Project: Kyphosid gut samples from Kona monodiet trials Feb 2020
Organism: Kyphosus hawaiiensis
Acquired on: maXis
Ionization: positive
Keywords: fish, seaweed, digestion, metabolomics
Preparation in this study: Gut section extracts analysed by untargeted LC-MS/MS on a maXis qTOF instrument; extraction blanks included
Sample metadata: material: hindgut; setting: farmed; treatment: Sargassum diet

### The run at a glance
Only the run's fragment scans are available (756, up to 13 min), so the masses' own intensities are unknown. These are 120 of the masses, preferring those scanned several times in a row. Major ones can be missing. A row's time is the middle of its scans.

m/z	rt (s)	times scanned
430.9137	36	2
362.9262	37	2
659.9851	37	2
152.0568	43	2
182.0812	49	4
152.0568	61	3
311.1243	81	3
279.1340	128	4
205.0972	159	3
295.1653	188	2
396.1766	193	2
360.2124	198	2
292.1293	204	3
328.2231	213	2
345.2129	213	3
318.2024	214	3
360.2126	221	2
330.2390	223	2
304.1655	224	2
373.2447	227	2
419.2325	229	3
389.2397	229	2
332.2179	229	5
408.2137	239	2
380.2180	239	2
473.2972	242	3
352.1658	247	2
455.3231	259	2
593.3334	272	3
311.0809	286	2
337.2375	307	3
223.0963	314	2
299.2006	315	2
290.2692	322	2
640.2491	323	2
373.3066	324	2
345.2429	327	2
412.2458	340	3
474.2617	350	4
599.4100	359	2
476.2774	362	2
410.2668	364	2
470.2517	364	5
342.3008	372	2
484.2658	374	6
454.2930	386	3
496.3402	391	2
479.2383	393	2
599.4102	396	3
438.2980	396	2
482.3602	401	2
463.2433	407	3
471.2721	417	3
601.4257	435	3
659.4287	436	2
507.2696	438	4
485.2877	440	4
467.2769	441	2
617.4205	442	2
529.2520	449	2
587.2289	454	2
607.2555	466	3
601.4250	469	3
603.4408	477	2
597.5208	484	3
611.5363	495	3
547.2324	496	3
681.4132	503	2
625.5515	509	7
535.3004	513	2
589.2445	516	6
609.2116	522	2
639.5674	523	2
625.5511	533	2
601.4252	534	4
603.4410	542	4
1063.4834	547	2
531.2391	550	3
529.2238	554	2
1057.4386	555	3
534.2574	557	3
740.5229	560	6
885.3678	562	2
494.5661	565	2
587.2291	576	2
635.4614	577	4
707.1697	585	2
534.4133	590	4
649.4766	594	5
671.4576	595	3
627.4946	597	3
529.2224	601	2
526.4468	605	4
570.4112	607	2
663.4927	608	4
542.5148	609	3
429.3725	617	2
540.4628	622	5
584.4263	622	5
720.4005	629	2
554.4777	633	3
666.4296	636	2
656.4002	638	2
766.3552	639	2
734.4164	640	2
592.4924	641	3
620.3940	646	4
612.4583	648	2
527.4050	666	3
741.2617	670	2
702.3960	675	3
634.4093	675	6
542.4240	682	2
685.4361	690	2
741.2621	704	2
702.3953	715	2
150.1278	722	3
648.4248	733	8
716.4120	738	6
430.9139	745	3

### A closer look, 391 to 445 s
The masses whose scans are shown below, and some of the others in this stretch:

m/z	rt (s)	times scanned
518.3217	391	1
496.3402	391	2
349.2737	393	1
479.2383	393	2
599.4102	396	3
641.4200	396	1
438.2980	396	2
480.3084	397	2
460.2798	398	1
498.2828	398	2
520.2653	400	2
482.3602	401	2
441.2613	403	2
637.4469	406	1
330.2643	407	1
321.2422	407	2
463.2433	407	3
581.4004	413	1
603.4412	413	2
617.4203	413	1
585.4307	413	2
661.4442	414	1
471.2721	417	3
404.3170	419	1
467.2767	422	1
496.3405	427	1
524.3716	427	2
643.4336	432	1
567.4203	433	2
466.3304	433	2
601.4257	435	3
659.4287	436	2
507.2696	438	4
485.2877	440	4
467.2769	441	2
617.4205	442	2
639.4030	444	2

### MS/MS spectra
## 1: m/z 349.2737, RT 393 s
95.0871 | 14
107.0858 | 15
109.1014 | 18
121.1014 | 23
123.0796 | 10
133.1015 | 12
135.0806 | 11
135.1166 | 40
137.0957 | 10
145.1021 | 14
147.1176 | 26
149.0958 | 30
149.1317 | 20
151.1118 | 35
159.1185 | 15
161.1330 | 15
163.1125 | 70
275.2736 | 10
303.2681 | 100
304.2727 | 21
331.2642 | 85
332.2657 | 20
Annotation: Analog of 6-Oxocativic acid (CC1=CC(=O)C2C(C)(C)CCCC2(C)C1CCC(C)CC(=O)O); mass difference +28.0313, +C2H4. 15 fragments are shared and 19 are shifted. That gives C22H36O3 ([M+H]+). The link is tentative.
Assigned peaks:
107.0858 C8H11+
109.1014 C8H13+
121.1014 C9H13+
133.1015 C10H13+
135.0806 C9H11O+
135.1166 C10H15+
137.0957 C9H13O+
145.1021 C11H13+
147.1176 C11H15+
149.0958 C10H13O+
151.1118 C10H15O+ loss of C12H22O2
161.1330 C12H17+ loss of C10H20O3
163.1125 C11H15O+ loss of C11H22O2
303.2681 C21H35O+ loss of CH2O2
331.2642 C22H35O2+ loss of H2O

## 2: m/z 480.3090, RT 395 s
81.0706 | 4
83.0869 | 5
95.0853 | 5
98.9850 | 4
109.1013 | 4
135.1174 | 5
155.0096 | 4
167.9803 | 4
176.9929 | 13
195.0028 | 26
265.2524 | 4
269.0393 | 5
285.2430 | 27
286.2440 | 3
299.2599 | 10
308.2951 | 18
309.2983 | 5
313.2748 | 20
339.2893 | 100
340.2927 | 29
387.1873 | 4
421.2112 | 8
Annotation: Lipid: LPE 18:1 (C23H46NO7P, [M+H]+).
Assigned peaks:
95.0853 C7H11+
98.9850 H4O4P+
109.1013 C8H13+
135.1174 C10H15+
285.2430 C17H33O3+ loss of C6H14NO4P
299.2599 C18H35O3+ loss of C5H12NO4P
308.2951 C20H38NO+ loss of C3H9O6P
313.2748 C19H37O3+ loss of C4H10NO4P
339.2893 C21H39O3+ loss of C2H8NO4P

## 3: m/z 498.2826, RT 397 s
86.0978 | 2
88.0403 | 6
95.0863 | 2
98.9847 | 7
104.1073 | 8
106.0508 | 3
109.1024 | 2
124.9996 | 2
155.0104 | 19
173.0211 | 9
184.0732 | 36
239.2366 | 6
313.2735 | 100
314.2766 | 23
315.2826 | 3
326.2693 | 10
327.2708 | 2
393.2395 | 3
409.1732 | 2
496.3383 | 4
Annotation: Tentatively the lipid LPS 16:0 (C22H44NO9P, [M+H]+). (p = 0.69).
Assigned peaks:
88.0403 C3H6NO2+
98.9847 H4O4P+
104.1073 C5H14NO+
155.0104 C3H8O5P+
173.0211 C3H10O6P+
184.0732 C5H15NO4P+
239.2366 C16H31O+
313.2735 C19H37O3+ loss of C3H8NO6P
326.2693 C19H36NO3+ loss of C3H9O6P

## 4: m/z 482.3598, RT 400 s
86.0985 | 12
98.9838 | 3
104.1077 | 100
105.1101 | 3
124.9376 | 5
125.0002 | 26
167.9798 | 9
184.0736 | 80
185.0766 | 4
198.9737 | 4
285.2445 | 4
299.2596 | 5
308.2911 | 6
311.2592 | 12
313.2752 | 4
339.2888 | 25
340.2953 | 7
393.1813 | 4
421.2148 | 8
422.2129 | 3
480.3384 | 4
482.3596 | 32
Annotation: Likely the lipid LPC O-16:0 (C24H52NO6P, [M+H]+). (p = 0.74).
Assigned peaks:
104.1077 C5H14NO+
125.0002 C2H6O4P+
184.0736 C5H15NO4P+
299.2596 C18H35O3+
313.2752 C19H37O3+
482.3596 precursor

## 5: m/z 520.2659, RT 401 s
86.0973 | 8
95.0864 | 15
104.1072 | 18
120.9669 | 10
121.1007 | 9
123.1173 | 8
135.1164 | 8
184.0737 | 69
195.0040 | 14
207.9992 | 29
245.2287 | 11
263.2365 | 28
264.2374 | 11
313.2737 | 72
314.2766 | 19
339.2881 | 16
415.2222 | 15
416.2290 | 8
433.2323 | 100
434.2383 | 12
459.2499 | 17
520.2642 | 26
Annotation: Comes out with scan 3, and the two masses fit one molecule, C22H44NO9P, as [M+H]+ there and [M+Na]+ here. So this ion is probably C22H44NNaO9P+.
Assigned peaks:
86.0973 C5H12N+
95.0864 C7H11+
104.1072 C5H14NO+
121.1007 C9H13+
123.1173 C9H15+
135.1164 C10H15+
195.0040 C3H9NaO6P+
207.9992 C3H8NNaO6P+
313.2737 C19H37O3+
339.2881 C19H40NaO3+ loss of C3H4NO6P
415.2222 C19H37NaO6P+ loss of C3H7NO3
459.2499 C21H41NaO7P+ loss of CH3NO2
520.2642 precursor

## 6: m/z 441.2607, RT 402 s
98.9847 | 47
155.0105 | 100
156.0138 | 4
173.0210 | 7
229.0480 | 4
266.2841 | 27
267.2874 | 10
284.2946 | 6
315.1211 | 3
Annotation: Tentatively the lipid LPG O-14:1 (C20H41O8P, [M+H]+). (p = 0.55).
Assigned peaks:
98.9847 H4O4P+
155.0105 C3H8O5P+
173.0210 C3H10O6P+
229.0480 C6H14O7P+

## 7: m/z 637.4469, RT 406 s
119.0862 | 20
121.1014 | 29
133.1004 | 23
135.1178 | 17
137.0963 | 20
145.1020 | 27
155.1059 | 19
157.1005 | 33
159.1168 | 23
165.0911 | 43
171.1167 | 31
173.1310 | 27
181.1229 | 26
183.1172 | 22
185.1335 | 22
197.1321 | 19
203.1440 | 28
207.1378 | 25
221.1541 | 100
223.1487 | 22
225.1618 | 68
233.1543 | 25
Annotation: Ion C40H61O6+, likely [M+H]+ of C40H60O6; structure open. (p = 0.95).
Candidates for C40H60O6 [M+H]+, with the chance of each:
Mactraxanthin, CC(C=CC=C(C)C=CC1(O)C(C)(C)CC(O)CC1(C)O)=CC=CC=C(C)C=CC=C(C)C=CC1(O)C(C)(C)CC(O)CC1(C)O, p=24%
none of these, p=76%
Assigned peaks:
119.0862 C9H11+
121.1014 C9H13+
135.1178 C10H15+
137.0963 C9H13O+
145.1020 C11H13+
159.1168 C12H15+
165.0911 C10H13O2+
171.1167 C13H15+
181.1229 C11H17O2+
183.1172 C14H15+
185.1335 C14H17+
197.1321 C15H17+
203.1440 C14H19O+
207.1378 C13H19O2+
221.1541 C14H21O2+
223.1487 C17H19+
233.1543 C15H21O2+

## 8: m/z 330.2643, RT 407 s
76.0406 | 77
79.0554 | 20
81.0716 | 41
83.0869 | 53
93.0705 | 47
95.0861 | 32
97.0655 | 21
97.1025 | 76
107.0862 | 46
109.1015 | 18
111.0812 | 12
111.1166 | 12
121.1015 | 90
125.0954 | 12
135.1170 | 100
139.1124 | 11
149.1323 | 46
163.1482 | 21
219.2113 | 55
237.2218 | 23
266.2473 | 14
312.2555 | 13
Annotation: Composition C18H36NO4+; not identified further. (p = 1.00). Class: Carboxylic acids and derivatives.
Assigned peaks:
93.0705 C7H9+
95.0861 C7H11+
97.0655 C6H9O+
107.0862 C8H11+
109.1015 C8H13+
111.0812 C7H11O+
111.1166 C8H15+
121.1015 C9H13+
125.0954 C8H13O+
135.1170 C10H15+
139.1124 C9H15O+ loss of C9H21NO3
149.1323 C11H17+
163.1482 C12H19+
219.2113 C16H27+
237.2218 C16H29O+ loss of C2H7NO3

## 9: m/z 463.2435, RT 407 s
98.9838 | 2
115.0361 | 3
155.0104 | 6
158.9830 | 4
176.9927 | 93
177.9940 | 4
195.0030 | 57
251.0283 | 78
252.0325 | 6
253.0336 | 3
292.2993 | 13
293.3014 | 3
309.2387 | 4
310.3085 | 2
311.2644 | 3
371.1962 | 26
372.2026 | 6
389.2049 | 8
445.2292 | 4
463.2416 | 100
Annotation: Elutes with scan 6, and together they fit one molecule, C20H41O8P, as [M+H]+ there and [M+Na]+ here. Tentatively the lipid LPG O-14:1 (C20H41O8P, [M+Na]+). (p = 0.61).
Assigned peaks:
158.9830 C3H5NaO4P+
176.9927 C3H7NaO5P+
195.0030 C3H9NaO6P+
371.1962 C17H33NaO5P+ loss of C3H8O3
463.2416 precursor

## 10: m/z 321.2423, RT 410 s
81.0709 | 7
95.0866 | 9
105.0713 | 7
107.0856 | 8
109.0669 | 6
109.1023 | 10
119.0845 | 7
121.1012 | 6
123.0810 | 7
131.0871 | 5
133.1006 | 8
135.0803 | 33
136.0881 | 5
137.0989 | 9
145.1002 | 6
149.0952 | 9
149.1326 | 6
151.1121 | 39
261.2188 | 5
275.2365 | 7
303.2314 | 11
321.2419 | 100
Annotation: [M+H]+ of C20H32O3; a weak lead is 11-(3,4-dimethyl-5-propylfuran-2-yl)undec-10-enoic acid, CCCc1oc(C=CCCCCCCCCC(=O)O)c(C)c1C or something close to it. A better scan would help confirm this. (p = 0.55).
Assigned peaks:
81.0709 C6H9+
95.0866 C7H11+
107.0856 C8H11+
109.1023 C8H13+
121.1012 C9H13+
123.0810 C8H11O+ loss of C12H22O2
133.1006 C10H13+ loss of C10H20O3
135.0803 C9H11O+ loss of C11H22O2
136.0881 C9H12O+•
149.1326 C11H17+ loss of C9H16O3
151.1121 C10H15O+ loss of C10H18O2
321.2419 precursor

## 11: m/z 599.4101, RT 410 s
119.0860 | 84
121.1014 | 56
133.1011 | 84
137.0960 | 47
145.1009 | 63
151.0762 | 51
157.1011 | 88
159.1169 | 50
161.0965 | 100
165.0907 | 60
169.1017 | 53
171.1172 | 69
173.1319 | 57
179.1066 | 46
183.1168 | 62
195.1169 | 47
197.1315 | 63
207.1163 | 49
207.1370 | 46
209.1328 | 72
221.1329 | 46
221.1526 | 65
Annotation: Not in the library, but it fragments like Antheraxanthin (CC(C=CC=C(C)C=CC1=C(C)CC(O)CC1(C)C)=CC=CC=C(C)C=CC=C(C)C=CC12OC1(C)CC(O)CC2(C)C) offset by +13.9793 = +O -H2. (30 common, 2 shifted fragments) Likely C40H54O4, observed as [M+H]+. The formula is firmer than the structure.
Assigned peaks:
119.0860 C9H11+
121.1014 C9H13+
133.1011 C10H13+
145.1009 C11H13+
157.1011 C12H13+
159.1169 C12H15+
161.0965 C11H13O+
165.0907 C10H13O2+
169.1017 C13H13+
171.1172 C13H15+
183.1168 C14H15+
195.1169 C15H15+
209.1328 C16H17+
221.1329 C17H17+

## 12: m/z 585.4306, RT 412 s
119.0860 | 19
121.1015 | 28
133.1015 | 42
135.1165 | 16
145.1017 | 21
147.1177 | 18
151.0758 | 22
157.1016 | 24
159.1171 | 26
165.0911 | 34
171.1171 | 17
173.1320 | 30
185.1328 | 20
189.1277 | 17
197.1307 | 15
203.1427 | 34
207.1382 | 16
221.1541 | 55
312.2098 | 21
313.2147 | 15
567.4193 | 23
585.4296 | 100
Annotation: Composition C40H57O3+; not identified further. (p = 1.00). Class: Prenol lipids.
Assigned peaks:
119.0860 C9H11+
121.1015 C9H13+
133.1015 C10H13+
135.1165 C10H15+
145.1017 C11H13+
147.1177 C11H15+
151.0758 C9H11O2+
157.1016 C12H13+
159.1171 C12H15+
165.0911 C10H13O2+
171.1171 C13H15+
173.1320 C13H17+
185.1328 C14H17+
189.1277 C13H17O+
203.1427 C14H19O+
207.1382 C13H19O2+
221.1541 C14H21O2+
312.2098 C21H28O2+•
567.4193 C40H55O2+ loss of H2O
585.4296 precursor

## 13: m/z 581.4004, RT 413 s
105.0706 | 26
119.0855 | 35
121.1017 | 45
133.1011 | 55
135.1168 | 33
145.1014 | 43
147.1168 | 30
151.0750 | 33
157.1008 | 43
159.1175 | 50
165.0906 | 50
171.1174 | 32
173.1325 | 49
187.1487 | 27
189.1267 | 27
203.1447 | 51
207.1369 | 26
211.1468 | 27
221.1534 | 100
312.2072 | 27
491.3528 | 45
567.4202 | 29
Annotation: Ion C40H53O3+, likely [M+H]+ of C40H52O3; structure open. (p = 0.75). Class: Prenol lipids.
Assigned peaks:
105.0706 C8H9+
119.0855 C9H11+
121.1017 C9H13+
133.1011 C10H13+
135.1168 C10H15+
145.1014 C11H13+
147.1168 C11H15+
151.0750 C9H11O2+
157.1008 C12H13+
159.1175 C12H15+
165.0906 C10H13O2+
171.1174 C13H15+
173.1325 C13H17+
187.1487 C14H19+
221.1534 C14H21O2+
491.3528 C33H47O3+ loss of C7H6

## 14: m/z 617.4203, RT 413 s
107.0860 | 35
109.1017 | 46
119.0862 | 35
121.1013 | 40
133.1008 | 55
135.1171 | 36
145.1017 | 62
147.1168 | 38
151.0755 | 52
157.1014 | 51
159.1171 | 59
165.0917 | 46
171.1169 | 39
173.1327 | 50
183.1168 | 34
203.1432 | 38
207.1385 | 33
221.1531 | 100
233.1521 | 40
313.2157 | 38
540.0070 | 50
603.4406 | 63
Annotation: Ion formula probably C40H57O5+. This ion alone may not settle the call. (p = 0.90).
Assigned peaks:
107.0860 C8H11+
109.1017 C8H13+
119.0862 C9H11+
121.1013 C9H13+
133.1008 C10H13+
135.1171 C10H15+
145.1017 C11H13+
147.1168 C11H15+
151.0755 C9H11O2+
157.1014 C12H13+
159.1171 C12H15+
165.0917 C10H13O2+
171.1169 C13H15+
173.1327 C13H17+
183.1168 C14H15+
203.1432 C14H19O+
207.1385 C13H19O2+

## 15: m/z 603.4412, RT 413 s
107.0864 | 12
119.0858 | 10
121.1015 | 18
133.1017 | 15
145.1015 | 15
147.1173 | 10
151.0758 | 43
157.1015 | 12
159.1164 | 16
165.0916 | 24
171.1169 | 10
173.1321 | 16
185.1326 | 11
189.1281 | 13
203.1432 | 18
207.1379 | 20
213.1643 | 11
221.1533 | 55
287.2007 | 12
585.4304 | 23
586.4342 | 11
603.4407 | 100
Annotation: Ion formula probably C40H59O4+. (p = 0.89). Class: Prenol lipids.
Assigned peaks:
107.0864 C8H11+
119.0858 C9H11+
121.1015 C9H13+
133.1017 C10H13+
145.1015 C11H13+
147.1173 C11H15+
151.0758 C9H11O2+
157.1015 C12H13+
159.1164 C12H15+
165.0916 C10H13O2+
171.1169 C13H15+
173.1321 C13H17+
185.1326 C14H17+
189.1281 C13H17O+
203.1432 C14H19O+
207.1379 C13H19O2+
213.1643 C16H21+
221.1533 C14H21O2+
287.2007 C19H27O2+
585.4304 C40H57O3+ loss of H2O
603.4407 precursor

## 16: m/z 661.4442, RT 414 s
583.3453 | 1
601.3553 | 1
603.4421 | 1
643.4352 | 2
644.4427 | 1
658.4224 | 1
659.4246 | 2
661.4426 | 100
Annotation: Ion C40H62NaO6+, likely [M+Na]+ of C40H62O6; structure open.

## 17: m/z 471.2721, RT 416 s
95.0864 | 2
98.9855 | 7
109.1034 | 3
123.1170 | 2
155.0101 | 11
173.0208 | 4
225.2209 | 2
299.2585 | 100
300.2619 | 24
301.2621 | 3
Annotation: Lipid LPG 15:0 (C21H43O9P, [M+H]+); chains and positions are not fixed. (p = 0.96).
Assigned peaks:
155.0101 C3H8O5P+
299.2585 C18H35O3+ loss of C3H9O6P

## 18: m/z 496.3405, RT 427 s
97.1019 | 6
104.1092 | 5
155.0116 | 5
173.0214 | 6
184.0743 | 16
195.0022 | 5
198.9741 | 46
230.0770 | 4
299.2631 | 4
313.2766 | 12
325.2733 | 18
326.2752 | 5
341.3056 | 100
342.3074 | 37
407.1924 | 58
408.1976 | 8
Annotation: Ion formula probably C24H51NO7P+.

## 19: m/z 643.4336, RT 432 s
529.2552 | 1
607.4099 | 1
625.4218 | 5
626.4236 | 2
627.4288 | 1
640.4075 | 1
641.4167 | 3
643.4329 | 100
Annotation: Ion C40H60NaO5+, likely [M+Na]+ of C40H60O5; structure open.

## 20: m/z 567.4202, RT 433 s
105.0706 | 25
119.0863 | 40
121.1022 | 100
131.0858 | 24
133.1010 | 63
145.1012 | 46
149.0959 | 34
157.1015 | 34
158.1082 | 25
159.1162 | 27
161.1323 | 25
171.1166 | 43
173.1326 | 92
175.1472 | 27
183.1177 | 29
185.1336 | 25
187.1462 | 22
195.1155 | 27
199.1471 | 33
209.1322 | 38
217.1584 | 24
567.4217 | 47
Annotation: Ion C40H55O2+, likely [M+H]+ of C40H54O2; structure open. (p = 0.91). Class: Prenol lipids.
Candidates for C40H54O2 [M+H]+, with the chance of each:
CC(C#CC1=C(C)CC(O)CC1(C)C)=CC=CC(C)=CC=CC=C(C)CCC=C(C)C#CC1=C(C)CC(O)CC1(C)C, p=15%
none of these, p=85%
Assigned peaks:
105.0706 C8H9+
119.0863 C9H11+
121.1022 C9H13+
131.0858 C10H11+
133.1010 C10H13+
145.1012 C11H13+
149.0959 C10H13O+
157.1015 C12H13+
161.1323 C12H17+
171.1166 C13H15+
173.1326 C13H17+
183.1177 C14H15+
185.1336 C14H17+
209.1322 C16H17+
217.1584 C15H21O+
567.4217 precursor

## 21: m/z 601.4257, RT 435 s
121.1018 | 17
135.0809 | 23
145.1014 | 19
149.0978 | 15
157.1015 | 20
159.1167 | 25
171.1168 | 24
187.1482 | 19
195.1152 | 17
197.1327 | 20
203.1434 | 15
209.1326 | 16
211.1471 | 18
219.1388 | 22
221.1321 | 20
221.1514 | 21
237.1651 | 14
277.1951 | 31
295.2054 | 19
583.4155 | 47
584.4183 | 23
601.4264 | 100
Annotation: Composition C40H57O4+; not identified further. (p = 1.00).
Assigned peaks:
121.1018 C9H13+
135.0809 C9H11O+
145.1014 C11H13+
157.1015 C12H13+
159.1167 C12H15+
171.1168 C13H15+
187.1482 C14H19+
197.1327 C15H17+
203.1434 C14H19O+
209.1326 C16H17+
219.1388 C14H19O2+
221.1321 C17H17+
237.1651 C18H21+
277.1951 C21H25+
583.4155 C40H55O3+ loss of H2O
601.4264 precursor

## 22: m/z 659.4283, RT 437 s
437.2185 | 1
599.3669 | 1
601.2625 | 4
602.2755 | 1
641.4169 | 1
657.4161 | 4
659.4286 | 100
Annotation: Ion formula probably C40H60NaO6+. A better scan would help confirm this.

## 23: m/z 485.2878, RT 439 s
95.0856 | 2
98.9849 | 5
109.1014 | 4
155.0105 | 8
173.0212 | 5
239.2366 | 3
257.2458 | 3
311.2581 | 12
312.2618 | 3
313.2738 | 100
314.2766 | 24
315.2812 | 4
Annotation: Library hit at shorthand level: LPG 16:0 | C22H45O9P | [M+H]+. Branching and the place of the chain on the backbone are not determined.
Assigned peaks:
109.1014 C8H13+
155.0105 C3H8O5P+
173.0212 C3H10O6P+
239.2366 C16H31O+
313.2738 C19H37O3+ loss of C3H9O6P

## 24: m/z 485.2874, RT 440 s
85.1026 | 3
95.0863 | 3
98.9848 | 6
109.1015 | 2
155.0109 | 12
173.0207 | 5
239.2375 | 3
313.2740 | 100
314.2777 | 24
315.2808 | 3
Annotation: [M+H]+ of LPG 16:0, C22H45O9P; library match, given at the level the spectrum supports. The spectrum gives chain length, not branching or attachment site.
Assigned peaks:
109.1015 C8H13+
155.0109 C3H8O5P+
173.0207 C3H10O6P+
239.2375 C16H31O+
313.2740 C19H37O3+ loss of C3H9O6P

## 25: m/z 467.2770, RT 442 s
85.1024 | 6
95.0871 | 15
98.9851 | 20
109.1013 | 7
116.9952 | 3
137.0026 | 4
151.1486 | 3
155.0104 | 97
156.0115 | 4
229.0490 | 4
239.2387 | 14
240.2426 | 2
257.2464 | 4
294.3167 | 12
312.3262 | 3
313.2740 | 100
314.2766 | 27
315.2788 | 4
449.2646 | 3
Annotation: Appears at about the same time as scan 23, and the two masses fit one molecule, C22H45O9P, as [M+H]+ there and [M+H-H2O]+ here. So this ion is probably C22H44O8P+.
Assigned peaks:
85.1024 C6H13+
98.9851 H4O4P+
109.1013 C8H13+
155.0104 C3H8O5P+
313.2740 C19H37O3+ loss of C3H7O5P

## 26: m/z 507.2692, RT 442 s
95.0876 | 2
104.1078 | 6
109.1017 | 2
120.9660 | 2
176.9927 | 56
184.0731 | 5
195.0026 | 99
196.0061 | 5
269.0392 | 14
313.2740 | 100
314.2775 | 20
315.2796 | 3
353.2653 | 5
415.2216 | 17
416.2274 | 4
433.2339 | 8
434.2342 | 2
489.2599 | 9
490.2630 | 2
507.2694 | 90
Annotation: Appears at about the same time as scan 23, and together they fit one molecule, C22H45O9P, as [M+H]+ there and [M+Na]+ here. Lipid LPG 16:0 (C22H45O9P, [M+Na]+); chains and positions are not fixed. (p = 0.91).
Assigned peaks:
176.9927 C3H7NaO5P+
195.0026 C3H9NaO6P+
313.2740 C19H37O3+ loss of C3H8NaO6P
415.2216 C19H37NaO6P+ loss of C3H8O3
433.2339 C19H39NaO7P+ loss of C3H6O2
489.2599 C22H43NaO8P+ loss of H2O
507.2694 precursor

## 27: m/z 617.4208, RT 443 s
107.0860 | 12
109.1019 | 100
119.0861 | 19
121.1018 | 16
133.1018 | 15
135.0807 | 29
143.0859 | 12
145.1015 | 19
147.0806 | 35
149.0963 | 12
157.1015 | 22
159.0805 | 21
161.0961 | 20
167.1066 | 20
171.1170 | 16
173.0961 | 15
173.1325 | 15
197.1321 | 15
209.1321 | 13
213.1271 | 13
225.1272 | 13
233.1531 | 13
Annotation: Ion C40H57O5+, likely [M+H]+ of C40H56O5; structure open. (p = 0.95). Class: Prenol lipids.
Candidates for C40H56O5 [M+H]+, with the chance of each:
Fucoxanthinol, CC(C=C=C1C(C)(C)CC(O)CC1(C)O)=CC=CC(C)=CC=CC=C(C)C=CC=C(C)C(=O)CC12OC1(C)CC(O)CC2(C)C, p=44%
Allenicmytiloxanthin, CC(C=C=C1C(C)(C)CC(O)CC1(C)O)=CC=CC(C)=CC=CC=C(C)C=CC=C(C)C(O)=CC(=O)C1(C)CC(O)CC1(C)C, p=5%
CC(C=CC=C(C)C=CC12OC1(C)CC(O)CC2(C)C)=CC=CC=C(C)C=CC=C(C=C=C1C(C)(C)CC(O)CC1(C)O)CO, p=5%
none of these, p=46%
Assigned peaks:
107.0860 C8H11+
109.1019 C8H13+
119.0861 C9H11+
121.1018 C9H13+
133.1018 C10H13+
135.0807 C9H11O+
143.0859 C11H11+
145.1015 C11H13+
147.0806 C10H11O+
149.0963 C10H13O+
157.1015 C12H13+
159.0805 C11H11O+
161.0961 C11H13O+
167.1066 C10H15O2+
171.1170 C13H15+
173.0961 C12H13O+
173.1325 C13H17+
197.1321 C15H17+
209.1321 C16H17+
213.1271 C15H17O+
225.1272 C16H17O+

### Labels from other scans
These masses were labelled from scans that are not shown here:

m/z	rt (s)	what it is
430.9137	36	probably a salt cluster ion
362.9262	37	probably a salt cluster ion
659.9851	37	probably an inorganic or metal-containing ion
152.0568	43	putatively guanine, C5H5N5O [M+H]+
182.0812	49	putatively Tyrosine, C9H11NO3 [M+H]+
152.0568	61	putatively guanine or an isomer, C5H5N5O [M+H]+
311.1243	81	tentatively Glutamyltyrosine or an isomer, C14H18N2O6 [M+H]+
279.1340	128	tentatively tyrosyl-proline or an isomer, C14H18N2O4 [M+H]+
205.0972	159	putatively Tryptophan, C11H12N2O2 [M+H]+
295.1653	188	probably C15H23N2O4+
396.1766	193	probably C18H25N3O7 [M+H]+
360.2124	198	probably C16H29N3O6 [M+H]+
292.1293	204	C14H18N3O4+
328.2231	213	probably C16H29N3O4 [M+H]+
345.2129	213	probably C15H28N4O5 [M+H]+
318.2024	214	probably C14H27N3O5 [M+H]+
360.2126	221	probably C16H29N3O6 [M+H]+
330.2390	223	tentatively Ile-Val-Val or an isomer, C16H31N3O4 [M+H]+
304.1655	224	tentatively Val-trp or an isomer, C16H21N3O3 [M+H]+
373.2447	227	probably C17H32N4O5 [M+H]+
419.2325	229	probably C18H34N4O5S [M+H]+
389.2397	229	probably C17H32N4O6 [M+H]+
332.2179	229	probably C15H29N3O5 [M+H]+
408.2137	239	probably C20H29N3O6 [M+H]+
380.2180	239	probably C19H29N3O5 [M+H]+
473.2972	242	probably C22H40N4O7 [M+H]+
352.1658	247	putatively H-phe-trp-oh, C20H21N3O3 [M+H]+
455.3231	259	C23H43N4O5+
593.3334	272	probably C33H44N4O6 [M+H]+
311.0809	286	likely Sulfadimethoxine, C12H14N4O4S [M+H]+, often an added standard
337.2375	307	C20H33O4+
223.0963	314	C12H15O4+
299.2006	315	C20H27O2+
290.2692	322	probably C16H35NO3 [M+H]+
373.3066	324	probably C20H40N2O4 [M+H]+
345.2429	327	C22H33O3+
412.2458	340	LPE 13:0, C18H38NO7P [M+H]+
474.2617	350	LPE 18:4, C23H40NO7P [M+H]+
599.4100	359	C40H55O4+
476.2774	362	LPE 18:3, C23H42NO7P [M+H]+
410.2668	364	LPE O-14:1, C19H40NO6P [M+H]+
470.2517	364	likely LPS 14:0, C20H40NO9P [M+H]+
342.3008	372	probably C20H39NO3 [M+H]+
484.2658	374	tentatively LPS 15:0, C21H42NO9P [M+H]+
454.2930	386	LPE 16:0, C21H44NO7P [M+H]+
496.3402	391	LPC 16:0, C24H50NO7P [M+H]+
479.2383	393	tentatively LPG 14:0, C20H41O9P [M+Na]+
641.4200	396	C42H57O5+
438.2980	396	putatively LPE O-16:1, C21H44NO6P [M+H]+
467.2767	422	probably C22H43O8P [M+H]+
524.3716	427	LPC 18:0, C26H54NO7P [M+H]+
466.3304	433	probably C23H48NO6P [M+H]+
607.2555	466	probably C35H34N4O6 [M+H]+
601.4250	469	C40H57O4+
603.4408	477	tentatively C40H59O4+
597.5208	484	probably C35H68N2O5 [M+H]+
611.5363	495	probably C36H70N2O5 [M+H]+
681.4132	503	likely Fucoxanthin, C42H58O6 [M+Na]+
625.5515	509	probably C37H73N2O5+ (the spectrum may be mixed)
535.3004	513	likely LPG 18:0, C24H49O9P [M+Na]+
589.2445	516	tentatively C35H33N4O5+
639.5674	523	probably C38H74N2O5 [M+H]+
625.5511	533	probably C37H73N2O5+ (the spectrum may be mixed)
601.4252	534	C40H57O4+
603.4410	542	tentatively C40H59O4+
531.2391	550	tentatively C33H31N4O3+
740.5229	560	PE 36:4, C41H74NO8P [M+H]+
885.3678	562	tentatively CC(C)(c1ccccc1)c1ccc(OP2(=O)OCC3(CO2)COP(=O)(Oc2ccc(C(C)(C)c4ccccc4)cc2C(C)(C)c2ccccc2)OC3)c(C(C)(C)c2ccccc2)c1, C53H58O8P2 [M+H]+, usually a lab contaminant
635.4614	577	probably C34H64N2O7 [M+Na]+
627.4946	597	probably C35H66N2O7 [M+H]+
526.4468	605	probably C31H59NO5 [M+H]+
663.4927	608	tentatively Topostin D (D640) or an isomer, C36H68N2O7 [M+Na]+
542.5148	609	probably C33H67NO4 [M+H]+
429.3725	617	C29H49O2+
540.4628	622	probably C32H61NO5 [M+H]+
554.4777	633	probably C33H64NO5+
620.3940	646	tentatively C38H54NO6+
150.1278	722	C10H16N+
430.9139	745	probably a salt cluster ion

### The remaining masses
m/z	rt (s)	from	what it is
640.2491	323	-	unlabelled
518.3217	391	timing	probably [M+Na]+ of the molecule that gives 496.3402 (LPC 16:0)
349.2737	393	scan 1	probably C22H36O3 [M+H]+
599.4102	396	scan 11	probably C40H54O4 [M+H]+
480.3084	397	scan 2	LPE 18:1, C23H46NO7P [M+H]+
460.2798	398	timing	probably [M+Na]+ of the molecule that gives 438.2980 (putatively LPE O-16:1)
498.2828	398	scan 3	tentatively LPS 16:0, C22H44NO9P [M+H]+
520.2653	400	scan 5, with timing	probably [M+Na]+ of the molecule that gives 498.2828 (tentatively LPS 16:0)
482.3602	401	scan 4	likely LPC O-16:0, C24H52NO6P [M+H]+
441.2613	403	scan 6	tentatively LPG O-14:1, C20H41O8P [M+H]+
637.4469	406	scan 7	probably C40H60O6 [M+H]+
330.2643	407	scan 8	C18H36NO4+
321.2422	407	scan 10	tentatively 11-(3,4-dimethyl-5-propylfuran-2-yl)undec-10-enoic acid or an isomer, C20H32O3 [M+H]+
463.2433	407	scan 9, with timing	probably [M+Na]+ of the molecule that gives 441.2613 (tentatively LPG O-14:1)
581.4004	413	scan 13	probably C40H52O3 [M+H]+
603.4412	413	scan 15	tentatively C40H59O4+
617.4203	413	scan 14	tentatively C40H57O5+
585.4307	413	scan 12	C40H57O3+
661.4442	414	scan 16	probably C40H62O6 [M+Na]+
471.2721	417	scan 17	LPG 15:0, C21H43O9P [M+H]+
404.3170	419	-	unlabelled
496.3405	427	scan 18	tentatively C24H51NO7P+
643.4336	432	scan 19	probably C40H60O5 [M+Na]+
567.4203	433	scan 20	probably C40H54O2 [M+H]+
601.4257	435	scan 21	C40H57O4+
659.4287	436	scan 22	tentatively C40H60NaO6+
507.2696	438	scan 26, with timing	probably [M+Na]+ of the molecule that gives 485.2877 (putatively LPG 16:0)
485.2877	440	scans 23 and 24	putatively LPG 16:0, C22H45O9P [M+H]+
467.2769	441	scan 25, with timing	probably [M+H-H2O]+ of the molecule that gives 485.2877 (putatively LPG 16:0)
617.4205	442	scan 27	probably C40H56O5 [M+H]+
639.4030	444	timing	probably [M+Na]+ of the molecule that gives 617.4205 (C40H56O5)
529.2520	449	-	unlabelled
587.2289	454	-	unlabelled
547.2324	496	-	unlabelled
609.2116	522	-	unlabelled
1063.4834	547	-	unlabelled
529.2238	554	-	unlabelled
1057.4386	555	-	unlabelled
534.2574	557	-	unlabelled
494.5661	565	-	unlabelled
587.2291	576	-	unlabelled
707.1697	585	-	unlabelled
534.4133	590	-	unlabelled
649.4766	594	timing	probably [M+Na]+ of the molecule that gives 627.4946 (C35H66N2O7)
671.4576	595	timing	probably [M+2Na-H]+ of the molecule that gives 627.4946 (C35H66N2O7)
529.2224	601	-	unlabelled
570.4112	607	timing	probably [M+2Na-H]+ of the molecule that gives 526.4468 (C31H59NO5)
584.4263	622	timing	probably [M+2Na-H]+ of the molecule that gives 540.4628 (C32H61NO5)
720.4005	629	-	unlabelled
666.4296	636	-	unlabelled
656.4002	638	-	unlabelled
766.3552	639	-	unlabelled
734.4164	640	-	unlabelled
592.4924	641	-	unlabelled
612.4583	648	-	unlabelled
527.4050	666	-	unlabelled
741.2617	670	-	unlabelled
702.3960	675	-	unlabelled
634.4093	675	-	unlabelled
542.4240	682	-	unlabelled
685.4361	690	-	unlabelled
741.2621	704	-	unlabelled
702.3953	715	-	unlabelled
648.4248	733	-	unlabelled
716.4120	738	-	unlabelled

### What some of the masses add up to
- At 391 s, 2 masses probably come from one molecule, LPC 16:0 (C24H50NO7P): 496.3402 [M+H]+ and 518.3217 [M+Na]+.
- At 396 s, 2 masses probably come from one molecule, putatively LPE O-16:1 (C21H44NO6P): 438.2980 [M+H]+ and 460.2798 [M+Na]+.
- At 398 s, 2 masses probably come from one molecule, tentatively LPS 16:0 (C22H44NO9P): 498.2828 [M+H]+ and 520.2653 [M+Na]+.
- At 403 s, 2 masses probably come from one molecule, tentatively LPG O-14:1 (C20H41O8P): 441.2613 [M+H]+ and 463.2433 [M+Na]+.
- At 440 s, 3 masses probably come from one molecule, putatively LPG 16:0 (C22H45O9P): 485.2877 [M+H]+, 507.2696 [M+Na]+ and 467.2769 [M+H-H2O]+.
- At 442 s, 2 masses probably come from one molecule, C40H56O5: 617.4205 [M+H]+ and 639.4030 [M+Na]+.
- At 597 s, 3 masses probably come from one molecule, C35H66N2O7: 627.4946 [M+H]+, 649.4766 [M+Na]+ and 671.4576 [M+2Na-H]+.
- At 605 s, 2 masses probably come from one molecule, C31H59NO5: 526.4468 [M+H]+ and 570.4112 [M+2Na-H]+.
- At 622 s, 2 masses probably come from one molecule, C32H61NO5: 540.4628 [M+H]+ and 584.4263 [M+2Na-H]+.